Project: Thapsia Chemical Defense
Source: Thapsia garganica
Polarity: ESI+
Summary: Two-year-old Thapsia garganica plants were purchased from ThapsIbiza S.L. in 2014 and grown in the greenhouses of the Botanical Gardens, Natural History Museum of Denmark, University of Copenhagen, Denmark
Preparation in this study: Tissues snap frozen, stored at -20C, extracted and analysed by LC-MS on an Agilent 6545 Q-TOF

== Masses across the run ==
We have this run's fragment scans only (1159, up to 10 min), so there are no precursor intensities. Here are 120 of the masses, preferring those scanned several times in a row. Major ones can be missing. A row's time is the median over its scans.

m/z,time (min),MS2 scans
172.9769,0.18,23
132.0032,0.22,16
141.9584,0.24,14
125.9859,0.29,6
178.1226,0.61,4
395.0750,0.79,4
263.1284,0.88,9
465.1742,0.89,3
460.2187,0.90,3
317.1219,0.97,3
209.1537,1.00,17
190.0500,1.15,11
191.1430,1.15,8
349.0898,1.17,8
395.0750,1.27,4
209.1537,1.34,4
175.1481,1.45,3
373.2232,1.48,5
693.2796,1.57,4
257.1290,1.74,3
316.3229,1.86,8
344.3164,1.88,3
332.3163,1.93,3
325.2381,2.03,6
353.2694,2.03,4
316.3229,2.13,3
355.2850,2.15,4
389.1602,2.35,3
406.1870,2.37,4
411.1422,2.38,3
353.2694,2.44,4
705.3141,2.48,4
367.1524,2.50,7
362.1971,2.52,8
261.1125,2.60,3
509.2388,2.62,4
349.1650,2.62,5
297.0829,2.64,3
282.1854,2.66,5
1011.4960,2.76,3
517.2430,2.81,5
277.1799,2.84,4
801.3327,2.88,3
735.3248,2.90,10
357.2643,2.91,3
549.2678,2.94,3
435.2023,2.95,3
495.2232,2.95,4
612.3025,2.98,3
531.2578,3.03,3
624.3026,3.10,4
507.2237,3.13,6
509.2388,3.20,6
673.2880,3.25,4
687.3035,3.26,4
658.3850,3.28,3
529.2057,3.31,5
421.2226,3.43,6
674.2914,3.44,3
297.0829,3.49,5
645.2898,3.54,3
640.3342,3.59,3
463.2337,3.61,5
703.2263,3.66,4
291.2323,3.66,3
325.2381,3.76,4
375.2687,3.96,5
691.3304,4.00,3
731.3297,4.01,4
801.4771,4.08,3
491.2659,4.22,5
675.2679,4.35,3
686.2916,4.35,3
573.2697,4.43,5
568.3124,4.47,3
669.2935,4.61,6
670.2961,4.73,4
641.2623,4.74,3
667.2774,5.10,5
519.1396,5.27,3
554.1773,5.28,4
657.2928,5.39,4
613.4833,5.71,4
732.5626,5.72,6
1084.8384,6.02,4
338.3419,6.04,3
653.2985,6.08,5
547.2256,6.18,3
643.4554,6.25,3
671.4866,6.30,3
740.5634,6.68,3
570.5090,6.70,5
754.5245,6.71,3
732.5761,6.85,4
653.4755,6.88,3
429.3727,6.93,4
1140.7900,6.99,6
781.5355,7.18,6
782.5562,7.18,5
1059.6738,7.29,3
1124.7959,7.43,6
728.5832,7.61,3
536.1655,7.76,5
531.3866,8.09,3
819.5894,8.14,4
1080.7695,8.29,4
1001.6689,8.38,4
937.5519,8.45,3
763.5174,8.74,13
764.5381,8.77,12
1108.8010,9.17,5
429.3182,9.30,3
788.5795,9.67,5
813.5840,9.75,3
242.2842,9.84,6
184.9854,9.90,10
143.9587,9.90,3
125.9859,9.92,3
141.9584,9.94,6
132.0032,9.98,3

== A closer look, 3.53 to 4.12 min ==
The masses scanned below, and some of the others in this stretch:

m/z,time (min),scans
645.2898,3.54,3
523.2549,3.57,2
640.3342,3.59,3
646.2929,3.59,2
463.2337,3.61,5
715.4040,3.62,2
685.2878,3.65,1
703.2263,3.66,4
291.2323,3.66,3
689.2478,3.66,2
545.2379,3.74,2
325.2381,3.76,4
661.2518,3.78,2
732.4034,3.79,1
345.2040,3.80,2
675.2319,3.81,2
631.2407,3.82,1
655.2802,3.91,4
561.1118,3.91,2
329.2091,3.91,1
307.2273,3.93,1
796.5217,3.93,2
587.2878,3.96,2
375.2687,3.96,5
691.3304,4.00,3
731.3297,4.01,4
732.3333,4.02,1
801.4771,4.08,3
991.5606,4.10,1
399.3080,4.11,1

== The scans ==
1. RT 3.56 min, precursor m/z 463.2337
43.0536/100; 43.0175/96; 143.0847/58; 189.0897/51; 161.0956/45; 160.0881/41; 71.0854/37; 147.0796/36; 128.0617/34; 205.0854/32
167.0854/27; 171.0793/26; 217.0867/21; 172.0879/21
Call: Ion formula probably C25H35O8+. This scan alone may not settle the call. Confidence 0.76.
Peaks:
- 43.0175: C2H3O+
- 43.0536: C3H7+
- 71.0854: C5H11+
- 128.0617: C10H8+•
- 143.0847: C11H11+
- 147.0796: C10H11O+
- 160.0881: C11H12O+•
- 161.0956: C11H13O+
- 167.0854: C13H11+
- 171.0793: C12H11O+
- 172.0879: C12H12O+•
- 189.0897: C12H13O2+
- 205.0854: C12H13O3+
- 217.0867: C13H13O3+

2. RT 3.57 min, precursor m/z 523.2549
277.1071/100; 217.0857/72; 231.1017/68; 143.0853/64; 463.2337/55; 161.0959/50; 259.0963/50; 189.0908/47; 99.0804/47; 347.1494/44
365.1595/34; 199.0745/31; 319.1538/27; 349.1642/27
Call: Ion C27H39O10+, likely [M+H]+ of C27H38O10; structure open. Confidence 0.72.
Peaks:
- 99.0804: C6H11O+
- 143.0853: C11H11+
- 161.0959: C11H13O+
- 189.0908: C12H13O2+
- 199.0745: C13H11O2+
- 217.0857: C13H13O3+
- 231.1017: C14H15O3+
- 259.0963: C15H15O4+
- 277.1071: C15H17O5+
- 319.1538: C18H23O5+
- 347.1494: C19H23O6+
- 349.1642: C19H25O6+
- 365.1595: C19H25O7+
- 463.2337: C25H35O8+

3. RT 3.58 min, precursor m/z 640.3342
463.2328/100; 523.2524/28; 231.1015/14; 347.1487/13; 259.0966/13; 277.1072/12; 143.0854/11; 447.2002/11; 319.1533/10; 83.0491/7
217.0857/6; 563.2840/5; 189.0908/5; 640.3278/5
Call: Ion C32H50NO12+, likely [M+NH4]+ of C32H46O12; structure open. Confidence 0.81.
Candidates for C32H46O12 [M+NH4]+, with the chance of each:
- 49% thapsigargicin, CC=C(C)C(=O)OC1C(C)=C2C(C1OC(=O)CCCCC)C(C)(OC(C)=O)CC(OC(=O)CCC)C1(O)C2OC(=O)C1(C)O
- 51% something else
Peaks:
- 83.0491: C5H7O+
- 143.0854: C11H11+
- 189.0908: C12H13O2+
- 217.0857: C13H13O3+
- 231.1015: C14H15O3+
- 259.0966: C15H15O4+
- 277.1072: C15H17O5+
- 319.1533: C18H23O5+
- 347.1487: C19H23O6+
- 447.2002: C24H31O8+
- 463.2328: C25H35O8+
- 523.2524: C27H39O10+
- 563.2840: C30H43O10+
- 640.3278: C32H50NO12+ precursor

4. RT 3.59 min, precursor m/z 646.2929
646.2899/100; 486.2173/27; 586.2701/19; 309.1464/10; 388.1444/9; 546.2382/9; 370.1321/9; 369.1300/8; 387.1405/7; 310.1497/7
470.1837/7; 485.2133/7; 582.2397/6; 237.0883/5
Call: Ion C32H46NaO12+, likely [M+Na]+ of C32H46O12; structure open. The selected precursor is its M+1 isotope peak. Confidence 0.73.

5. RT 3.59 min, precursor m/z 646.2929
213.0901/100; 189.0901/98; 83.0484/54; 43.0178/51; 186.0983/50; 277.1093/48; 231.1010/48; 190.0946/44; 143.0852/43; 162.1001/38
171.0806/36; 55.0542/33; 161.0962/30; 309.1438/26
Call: By mass alone: 143.0852 C11H11+, 55.0542 C4H7+, 43.0178 C2H3O+. Formula: undetermined. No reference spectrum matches.

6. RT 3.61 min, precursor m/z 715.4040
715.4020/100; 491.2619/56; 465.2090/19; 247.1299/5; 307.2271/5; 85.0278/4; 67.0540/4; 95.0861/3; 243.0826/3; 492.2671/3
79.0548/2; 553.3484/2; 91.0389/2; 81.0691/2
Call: Ion C38H60NaO11+, likely [M+Na]+ of C38H60O11; structure open. Confidence 0.86.
Peaks:
- 67.0540: C5H7+
- 79.0548: C6H7+
- 85.0278: C4H5O2+
- 95.0861: C7H11+
- 243.0826: C9H16NaO6+
- 247.1299: C13H20NaO3+
- 307.2271: C19H31O3+
- 553.3484: C32H50NaO6+
- 715.4020: C38H60NaO11+ precursor

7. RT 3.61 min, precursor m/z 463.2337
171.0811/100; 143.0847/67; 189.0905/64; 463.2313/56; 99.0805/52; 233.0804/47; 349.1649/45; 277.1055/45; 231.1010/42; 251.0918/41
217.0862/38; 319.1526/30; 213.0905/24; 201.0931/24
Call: Ion formula probably C25H35O8+. This scan alone may not settle the call. Confidence 0.79.
Peaks:
- 99.0805: C6H11O+
- 143.0847: C11H11+
- 171.0811: C12H11O+
- 189.0905: C12H13O2+
- 213.0905: C14H13O2+
- 217.0862: C13H13O3+
- 231.1010: C14H15O3+
- 233.0804: C13H13O4+
- 251.0918: C13H15O5+
- 277.1055: C15H17O5+
- 319.1526: C18H23O5+
- 349.1649: C19H25O6+
- 463.2313: C25H35O8+ precursor

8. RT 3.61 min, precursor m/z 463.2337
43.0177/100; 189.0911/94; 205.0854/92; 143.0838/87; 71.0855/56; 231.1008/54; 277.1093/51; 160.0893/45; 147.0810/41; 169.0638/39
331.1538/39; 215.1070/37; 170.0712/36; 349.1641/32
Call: Ion formula probably C25H35O8+. This scan alone may not settle the call. Confidence 0.79.
Peaks:
- 43.0177: C2H3O+
- 71.0855: C5H11+
- 147.0810: C10H11O+
- 169.0638: C12H9O+
- 170.0712: C12H10O+•
- 189.0911: C12H13O2+
- 205.0854: C12H13O3+
- 215.1070: C14H15O2+
- 231.1008: C14H15O3+
- 331.1538: C19H23O5+
- 349.1641: C19H25O6+

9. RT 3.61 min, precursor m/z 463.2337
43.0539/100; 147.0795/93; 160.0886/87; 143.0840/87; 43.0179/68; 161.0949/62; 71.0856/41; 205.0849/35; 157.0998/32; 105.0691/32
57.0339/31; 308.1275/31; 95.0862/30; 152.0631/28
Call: Ion formula probably C25H35O8+. This scan alone may not settle the call. Confidence 0.80.
Peaks:
- 43.0179: C2H3O+
- 43.0539: C3H7+
- 57.0339: C3H5O+
- 71.0856: C5H11+
- 95.0862: C7H11+
- 105.0691: C8H9+
- 143.0840: C11H11+
- 147.0795: C10H11O+
- 157.0998: C12H13+
- 160.0886: C11H12O+•
- 161.0949: C11H13O+
- 205.0849: C12H13O3+

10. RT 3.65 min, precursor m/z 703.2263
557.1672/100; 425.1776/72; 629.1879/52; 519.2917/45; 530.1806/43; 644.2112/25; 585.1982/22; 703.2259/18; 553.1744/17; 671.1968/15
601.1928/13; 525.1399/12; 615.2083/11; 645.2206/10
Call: Neutral losses: CH4O to 671.1968, C6H10O4 to 557.1672. Formula: undetermined. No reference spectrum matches.

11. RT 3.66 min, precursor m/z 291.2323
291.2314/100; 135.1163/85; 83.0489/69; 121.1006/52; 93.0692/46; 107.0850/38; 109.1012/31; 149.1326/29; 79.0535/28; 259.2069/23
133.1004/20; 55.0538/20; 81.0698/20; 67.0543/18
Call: Level 3: related to FA 18:4 ethyl ester, with -CH2 (-14.0157 Da). Likely C19H30O2, observed as [M+H]+. Reads as one CH2 fewer (demethylated form or lower homolog). The formula is firmer than the structure.
Peaks:
- 55.0538: C4H7+
- 67.0543: C5H7+
- 79.0535: C6H7+
- 81.0698: C6H9+
- 83.0489: C5H7O+
- 93.0692: C7H9+
- 107.0850: C8H11+
- 109.1012: C8H13+
- 121.1006: C9H13+
- 133.1004: C10H13+
- 135.1163: C10H15+
- 149.1326: C11H17+
- 291.2314: C19H31O2+ precursor

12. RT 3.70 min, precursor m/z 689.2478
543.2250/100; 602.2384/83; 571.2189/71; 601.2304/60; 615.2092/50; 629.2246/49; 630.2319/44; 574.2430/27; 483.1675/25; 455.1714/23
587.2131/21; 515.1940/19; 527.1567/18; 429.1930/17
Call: Neutral losses: C2H4O2 to 629.2246. Ranked ion formulas (unconfirmed): C27H45O20+ 0.35; C38H38N2NaO9+ 0.11. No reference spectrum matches.

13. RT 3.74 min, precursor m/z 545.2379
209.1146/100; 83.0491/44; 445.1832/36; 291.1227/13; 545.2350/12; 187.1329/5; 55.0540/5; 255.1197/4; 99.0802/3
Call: Likely Neohelmanthicin C, CC=C(C)C(=O)OC(c1cc(OC)c2c(c1)OCO2)C(C)OC(=O)C(C)(O)C(C)OC(=O)CCCCC (C27H38O10, [M+Na]+). Confidence 0.73. Class: Benzodioxoles.
Candidates for C27H38O10 [M+Na]+, with the chance of each:
- 73% Neohelmanthicin C, CC=C(C)C(=O)OC(c1cc(OC)c2c(c1)OCO2)C(C)OC(=O)C(C)(O)C(C)OC(=O)CCCCC
- 27% something else
Peaks:
- 55.0540: C4H7+
- 83.0491: C5H7O+ (*C(=O)C(C)=CC)
- 187.1329: C10H19O3+ (*C(C)(O)C(C)OC(=O)CCCCC)
- 209.1146: C10H18NaO3+
- 291.1227: C16H19O5+ (*C(C)C(OC(=O)C(C)=CC)c1cc(OC)c2c(c1)OCO2)
- 545.2350: C27H38NaO10+ precursor

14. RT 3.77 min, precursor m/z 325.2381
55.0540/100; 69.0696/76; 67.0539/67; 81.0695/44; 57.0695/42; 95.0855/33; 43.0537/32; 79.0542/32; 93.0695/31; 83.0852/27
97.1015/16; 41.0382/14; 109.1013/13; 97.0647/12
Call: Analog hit: Prostaglandin H1 | CCCCCC(O)C=CC1C2CC(OO2)C1CCCCCCC(=O)O | [M+H-H2O]+ | delta -12.0000 | -C. That gives C19H33O4+. Treat the relationship as a lead only.
Peaks:
- 43.0537: C3H7+
- 55.0540: C4H7+
- 57.0695: C4H9+
- 67.0539: C5H7+
- 69.0696: C5H9+
- 79.0542: C6H7+
- 81.0695: C6H9+
- 83.0852: C6H11+
- 93.0695: C7H9+
- 95.0855: C7H11+
- 97.0647: C6H9O+
- 97.1015: C7H13+
- 109.1013: C8H13+

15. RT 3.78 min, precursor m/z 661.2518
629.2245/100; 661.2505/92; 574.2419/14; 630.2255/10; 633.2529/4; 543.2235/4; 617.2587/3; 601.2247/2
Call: Neutral losses: CH4O to 629.2245. Ranked ion formulas (unconfirmed): C33H41O14+ 0.15. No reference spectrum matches.

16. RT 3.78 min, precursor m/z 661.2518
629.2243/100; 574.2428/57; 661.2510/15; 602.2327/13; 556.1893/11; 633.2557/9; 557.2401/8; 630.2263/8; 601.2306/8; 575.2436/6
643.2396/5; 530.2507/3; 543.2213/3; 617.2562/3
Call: Neutral losses: CH4O to 629.2243. Ranked ion formulas (unconfirmed): C33H41O14+ 0.65. Top candidate: [M+H]+ of C33H40O14. Under C33H41O14+: peaks explained: 643.2396 C33H39O13+, 633.2557 C32H41O13+, 629.2243 C32H37O13+, 601.2306 C31H37O12+, 557.2401 C30H37O10+. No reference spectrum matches.

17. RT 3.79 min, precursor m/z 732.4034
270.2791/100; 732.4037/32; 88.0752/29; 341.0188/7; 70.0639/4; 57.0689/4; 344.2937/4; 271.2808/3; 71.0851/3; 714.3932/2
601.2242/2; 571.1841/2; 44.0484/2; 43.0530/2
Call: Ranked ion formulas (unconfirmed): C32H62NO17+ 0.75. Under C32H62NO17+: assigned product ions: 270.2791 C17H36NO+, 88.0752 C4H10NO+, 70.0639 C4H8N+, 57.0689 C4H9+. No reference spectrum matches.

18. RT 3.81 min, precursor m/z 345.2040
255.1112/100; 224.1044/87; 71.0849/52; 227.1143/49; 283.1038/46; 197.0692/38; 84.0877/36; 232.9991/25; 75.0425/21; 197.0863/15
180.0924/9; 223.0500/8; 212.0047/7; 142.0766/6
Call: Ion formula probably C19H30NaO4+. This scan alone may not settle the call. Much of the strong signal is not assigned to this ion.

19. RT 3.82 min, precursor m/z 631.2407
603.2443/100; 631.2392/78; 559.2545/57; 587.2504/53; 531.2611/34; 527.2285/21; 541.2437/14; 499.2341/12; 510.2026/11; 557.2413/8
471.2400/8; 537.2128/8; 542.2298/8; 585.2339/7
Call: Neutral losses: CO to 603.2443, CO2 to 587.2504. Formula: undetermined. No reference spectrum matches.

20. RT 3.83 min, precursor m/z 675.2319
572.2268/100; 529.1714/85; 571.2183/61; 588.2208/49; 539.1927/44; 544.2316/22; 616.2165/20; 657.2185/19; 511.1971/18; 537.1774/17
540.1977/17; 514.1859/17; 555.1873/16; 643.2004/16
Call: Neutral losses: H2O to 657.2185, C6H10O4 to 529.1714. Ranked ion formulas (unconfirmed): C33H39O15+ 0.52. Top candidate: [M+H]+ of C33H38O15. Under C33H39O15+: peaks explained: 657.2185 C33H37O14+, 643.2004 C32H35O14+, 571.2183 C30H35O11+, 555.1873 C29H31O11+, 529.1714 C27H29O11+. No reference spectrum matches.

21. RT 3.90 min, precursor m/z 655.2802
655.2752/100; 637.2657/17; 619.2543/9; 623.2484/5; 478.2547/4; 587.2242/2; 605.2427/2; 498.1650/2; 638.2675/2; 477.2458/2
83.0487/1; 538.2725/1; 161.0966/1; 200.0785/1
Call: Neutral losses: H2O to 637.2657, 2 H2O to 619.2543. Ranked ion formulas (unconfirmed): C41H39N2O6+ 0.33; C33H43N4O8S+ 0.12. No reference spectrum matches.

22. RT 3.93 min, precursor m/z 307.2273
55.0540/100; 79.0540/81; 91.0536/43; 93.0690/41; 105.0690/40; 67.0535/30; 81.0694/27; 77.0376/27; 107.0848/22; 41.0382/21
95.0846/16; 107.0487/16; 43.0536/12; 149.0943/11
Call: Composition C19H31O3+; not identified further. Confidence 1.00.
Peaks:
- 41.0382: C3H5+
- 43.0536: C3H7+
- 55.0540: C4H7+
- 67.0535: C5H7+
- 77.0376: C6H5+
- 79.0540: C6H7+
- 81.0694: C6H9+
- 91.0536: C7H7+
- 93.0690: C7H9+
- 95.0846: C7H11+
- 105.0690: C8H9+
- 107.0487: C7H7O+
- 107.0848: C8H11+

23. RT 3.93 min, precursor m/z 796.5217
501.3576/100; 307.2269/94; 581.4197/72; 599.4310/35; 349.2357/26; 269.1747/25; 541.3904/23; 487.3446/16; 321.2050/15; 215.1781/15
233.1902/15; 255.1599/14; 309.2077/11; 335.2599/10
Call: Ion formula probably C43H74NO12+. Confidence 0.51.
Peaks:
- 215.1781: C16H23+
- 233.1902: C16H25O+
- 255.1599: C14H23O4+
- 269.1747: C15H25O4+
- 307.2269: C19H31O3+
- 309.2077: C21H27NO+•
- 321.2050: C19H29O4+
- 335.2599: C24H33N+•
- 349.2357: C21H33O4+
- 501.3576: C31H49O5+

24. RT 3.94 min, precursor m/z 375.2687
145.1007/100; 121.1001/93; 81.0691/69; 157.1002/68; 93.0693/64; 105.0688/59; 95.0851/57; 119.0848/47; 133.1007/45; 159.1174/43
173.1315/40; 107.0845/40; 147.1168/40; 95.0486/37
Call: Ion formula probably C27H35O+. Confidence 0.74.
Candidates, with the chance of each:
- 13% 3-hydroxy-10'-apo-alpha-carotenal, CC(C=CC=O)=CC=CC=C(C)C=CC=C(C)C=CC1C(C)=CC(O)CC1(C)C as [M+H-H2O]+
- 9% CC(C=CC=O)=CC=CC=C(C)C=CC=C(C)C=CC1C(C)=CC=CC1(C)C as [M+H]+ (in silico)
- 78% something else
Peaks:
- 81.0691: C6H9+
- 93.0693: C7H9+
- 95.0486: C6H7O+
- 95.0851: C7H11+
- 105.0688: C8H9+
- 107.0845: C8H11+
- 119.0848: C9H11+
- 121.1001: C9H13+
- 133.1007: C10H13+
- 145.1007: C11H13+
- 147.1168: C11H15+
- 157.1002: C12H13+
- 159.1174: C12H15+
- 173.1315: C13H17+

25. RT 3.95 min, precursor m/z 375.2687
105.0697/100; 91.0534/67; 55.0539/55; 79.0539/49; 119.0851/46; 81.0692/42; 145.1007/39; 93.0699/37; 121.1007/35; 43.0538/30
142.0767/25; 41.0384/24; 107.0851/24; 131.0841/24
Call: Ion formula probably C27H35O+. This scan alone may not settle the call. Confidence 0.72.
Candidates, with the chance of each:
- 8% 3-hydroxy-10'-apo-alpha-carotenal, CC(C=CC=O)=CC=CC=C(C)C=CC=C(C)C=CC1C(C)=CC(O)CC1(C)C as [M+H-H2O]+
- 5% CC(C=CC=O)=CC=CC=C(C)C=CC=C(C)C=CC1C(C)=CC=CC1(C)C as [M+H]+ (in silico)
- 87% something else
Peaks:
- 41.0384: C3H5+
- 43.0538: C3H7+
- 55.0539: C4H7+
- 79.0539: C6H7+
- 81.0692: C6H9+
- 91.0534: C7H7+
- 93.0699: C7H9+
- 105.0697: C8H9+
- 107.0851: C8H11+
- 119.0851: C9H11+
- 121.1007: C9H13+
- 131.0841: C10H11+
- 142.0767: C11H10+•
- 145.1007: C11H13+

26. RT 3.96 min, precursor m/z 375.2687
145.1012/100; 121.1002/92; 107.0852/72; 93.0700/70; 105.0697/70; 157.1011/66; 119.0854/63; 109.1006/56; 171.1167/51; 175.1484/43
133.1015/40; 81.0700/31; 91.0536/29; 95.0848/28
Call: Ion formula probably C27H35O+. Confidence 0.74.
Candidates, with the chance of each:
- 13% 3-hydroxy-10'-apo-alpha-carotenal, CC(C=CC=O)=CC=CC=C(C)C=CC=C(C)C=CC1C(C)=CC(O)CC1(C)C as [M+H-H2O]+
- 9% CC(C=CC=O)=CC=CC=C(C)C=CC=C(C)C=CC1C(C)=CC=CC1(C)C as [M+H]+ (in silico)
- 78% something else
Peaks:
- 81.0700: C6H9+
- 91.0536: C7H7+
- 93.0700: C7H9+
- 95.0848: C7H11+
- 105.0697: C8H9+
- 107.0852: C8H11+
- 109.1006: C8H13+
- 119.0854: C9H11+
- 121.1002: C9H13+
- 133.1015: C10H13+
- 145.1012: C11H13+
- 157.1011: C12H13+
- 171.1167: C13H15+
- 175.1484: C13H19+

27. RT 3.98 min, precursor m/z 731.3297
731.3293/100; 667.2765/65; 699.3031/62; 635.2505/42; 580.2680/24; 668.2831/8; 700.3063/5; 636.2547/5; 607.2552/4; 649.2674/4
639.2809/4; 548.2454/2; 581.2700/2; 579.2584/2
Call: Ion C39H47N4O10+, likely [M+H]+ of C39H46N4O10; structure open. Confidence 0.83.
Peaks:
- 635.2505: C36H35N4O7+
- 639.2809: C36H39N4O7+
- 649.2674: C37H37N4O7+
- 667.2765: C37H39N4O8+
- 699.3031: C38H43N4O9+
- 731.3293: C39H47N4O10+ precursor

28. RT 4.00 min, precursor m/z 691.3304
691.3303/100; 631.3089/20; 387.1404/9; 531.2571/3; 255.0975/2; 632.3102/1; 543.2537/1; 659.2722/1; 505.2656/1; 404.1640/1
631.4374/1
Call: Tentatively CC=C(C)C(=O)OC1C(C)=C2C(C1OC(=O)CCCCCCC)C(C)(OC(C)=O)CC(OC(=O)CCC)C(O)(C(C)(O)C(=O)O)C2O (C34H52O13, [M+Na]+). Confidence 0.64.
Candidates for C34H52O13 [M+Na]+, with the chance of each:
- 64% CC=C(C)C(=O)OC1C(C)=C2C(C1OC(=O)CCCCCCC)C(C)(OC(C)=O)CC(OC(=O)CCC)C(O)(C(C)(O)C(=O)O)C2O
- 36% something else
Peaks:
- 255.0975: C14H16NaO3+
- 543.2537: C28H40NaO9+
- 691.3303: C34H52NaO13+ precursor

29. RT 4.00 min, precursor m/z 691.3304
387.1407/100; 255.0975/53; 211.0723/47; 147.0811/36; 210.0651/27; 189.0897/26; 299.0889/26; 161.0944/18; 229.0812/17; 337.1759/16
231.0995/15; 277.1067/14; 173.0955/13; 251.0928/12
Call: Tentatively CC=C(C)C(=O)OC1C(C)=C2C(C1OC(=O)CCCCCCC)C(C)(OC(C)=O)CC(OC(=O)CCC)C(O)(C(C)(O)C(=O)O)C2O (C34H52O13, [M+Na]+). This scan alone may not settle the call. Confidence 0.60.
Candidates for C34H52O13 [M+Na]+, with the chance of each:
- 60% CC=C(C)C(=O)OC1C(C)=C2C(C1OC(=O)CCCCCCC)C(C)(OC(C)=O)CC(OC(=O)CCC)C(O)(C(C)(O)C(=O)O)C2O
- 40% something else
Peaks:
- 147.0811: C10H11O+
- 161.0944: C9H14NaO+
- 173.0955: C12H13O+
- 189.0897: C12H13O2+
- 210.0651: C12H11NaO2+•
- 211.0723: C12H12NaO2+
- 229.0812: C12H14NaO3+
- 255.0975: C14H16NaO3+
- 277.1067: C15H17O5+
- 337.1759: C20H26NaO3+

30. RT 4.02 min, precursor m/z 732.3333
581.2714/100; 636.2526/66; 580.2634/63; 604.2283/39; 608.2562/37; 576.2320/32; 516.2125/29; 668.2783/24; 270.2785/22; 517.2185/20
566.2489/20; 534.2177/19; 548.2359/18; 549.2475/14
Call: Ion formula probably C39H47N4O10+. The selected precursor is its M+1 isotope peak. Confidence 0.73.

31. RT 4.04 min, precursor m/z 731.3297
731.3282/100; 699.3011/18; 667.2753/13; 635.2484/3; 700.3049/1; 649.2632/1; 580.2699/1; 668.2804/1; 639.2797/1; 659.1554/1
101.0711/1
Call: Ion C39H47N4O10+, likely [M+H]+ of C39H46N4O10; structure open. This scan alone may not settle the call. Confidence 0.76.
Peaks:
- 580.2699: C36H38NO6+
- 635.2484: C36H35N4O7+
- 649.2632: C37H37N4O7+
- 667.2753: C37H39N4O8+
- 699.3011: C38H43N4O9+
- 731.3282: C39H47N4O10+ precursor

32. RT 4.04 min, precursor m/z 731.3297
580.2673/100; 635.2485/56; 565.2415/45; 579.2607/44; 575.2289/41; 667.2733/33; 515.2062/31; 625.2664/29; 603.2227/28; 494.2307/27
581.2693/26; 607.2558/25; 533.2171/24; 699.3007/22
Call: Ion C39H47N4O10+, likely [M+H]+ of C39H46N4O10; structure open. This scan alone may not settle the call. Confidence 0.78.
Peaks:
- 515.2062: C31H31O7+
- 533.2171: C31H33O8+
- 603.2227: C34H35O10+
- 625.2664: C35H37N4O7+
- 635.2485: C36H35N4O7+
- 667.2733: C37H39N4O8+
- 699.3007: C38H43N4O9+

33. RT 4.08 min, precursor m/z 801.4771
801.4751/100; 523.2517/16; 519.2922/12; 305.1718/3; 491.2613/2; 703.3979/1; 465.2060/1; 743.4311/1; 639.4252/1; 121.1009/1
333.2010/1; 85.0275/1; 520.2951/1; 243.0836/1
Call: Ion formula probably C43H70NaO12+. Confidence 0.51.
Peaks:
- 85.0275: C4H5O2+
- 121.1009: C9H13+
- 243.0836: C9H16NaO6+
- 333.2010: C18H30NaO4+
- 465.2060: C22H34NaO9+
- 801.4751: C43H70NaO12+ precursor

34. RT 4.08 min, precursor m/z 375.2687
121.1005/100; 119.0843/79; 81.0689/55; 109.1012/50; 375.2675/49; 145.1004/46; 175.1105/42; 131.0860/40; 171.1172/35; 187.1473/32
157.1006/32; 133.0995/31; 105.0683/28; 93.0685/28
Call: Ion formula probably C27H35O+. Confidence 0.74.
Candidates, with the chance of each:
- 13% 3-hydroxy-10'-apo-alpha-carotenal, CC(C=CC=O)=CC=CC=C(C)C=CC=C(C)C=CC1C(C)=CC(O)CC1(C)C as [M+H-H2O]+
- 9% CC(C=CC=O)=CC=CC=C(C)C=CC=C(C)C=CC1C(C)=CC=CC1(C)C as [M+H]+ (in silico)
- 78% something else
Peaks:
- 81.0689: C6H9+
- 93.0685: C7H9+
- 109.1012: C8H13+
- 119.0843: C9H11+
- 121.1005: C9H13+
- 131.0860: C10H11+
- 145.1004: C11H13+
- 157.1006: C12H13+
- 171.1172: C13H15+
- 175.1105: C12H15O+
- 187.1473: C14H19+
- 375.2675: C27H35O+ precursor

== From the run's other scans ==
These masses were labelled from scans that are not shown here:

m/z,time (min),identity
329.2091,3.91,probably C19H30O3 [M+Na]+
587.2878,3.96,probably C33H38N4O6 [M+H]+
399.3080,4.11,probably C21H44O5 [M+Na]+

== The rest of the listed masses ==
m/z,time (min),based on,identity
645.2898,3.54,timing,probably [M+Na]+ of the molecule that gives 640.3342 (C32H46O12)
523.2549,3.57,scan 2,probably C27H38O10 [M+H]+
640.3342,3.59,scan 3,probably C32H46O12 [M+NH4]+
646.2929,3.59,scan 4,perhaps an isotope peak of C32H46NaO12+
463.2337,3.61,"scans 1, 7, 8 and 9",tentatively C25H35O8+
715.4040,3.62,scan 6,probably C38H60O11 [M+Na]+
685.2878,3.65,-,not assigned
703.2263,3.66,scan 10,not assigned
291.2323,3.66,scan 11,probably C19H30O2 [M+H]+
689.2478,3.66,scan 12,not assigned
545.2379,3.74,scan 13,"likely Neohelmanthicin C, C27H38O10 [M+Na]+"
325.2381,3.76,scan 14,C19H33O4+
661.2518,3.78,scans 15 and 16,not assigned
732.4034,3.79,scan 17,not assigned
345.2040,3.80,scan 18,tentatively C19H30NaO4+ (the spectrum may be mixed)
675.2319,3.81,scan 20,not assigned
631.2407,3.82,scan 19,not assigned
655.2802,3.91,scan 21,not assigned
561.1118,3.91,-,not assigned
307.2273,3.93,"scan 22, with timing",probably [M+H]+ of the molecule that gives 329.2091 (C19H30O3)
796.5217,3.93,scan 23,tentatively C43H74NO12+
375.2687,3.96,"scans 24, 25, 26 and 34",tentatively C27H35O+
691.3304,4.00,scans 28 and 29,"tentatively CC=C(C)C(=O)OC1C(C)=C2C(C1OC(=O)CCCCCCC)C(C)(OC(C)=O)CC(OC(=O)CCC)C(O)(C(C)(O)C(=O)O)C2O, C34H52O13 [M+Na]+"
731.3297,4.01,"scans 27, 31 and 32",probably C39H46N4O10 [M+H]+
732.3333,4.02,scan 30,perhaps an isotope peak of C39H47N4O10+
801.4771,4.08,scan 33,tentatively C43H70NaO12+
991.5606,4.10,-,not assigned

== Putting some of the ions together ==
- At 3.59 min, 2 masses probably come from one molecule, C32H46O12: 640.3342 [M+NH4]+ and 645.2898 [M+Na]+.
- At 3.91 min, 2 masses probably come from one molecule, C19H30O3: 329.2091 [M+Na]+ and 307.2273 [M+H]+.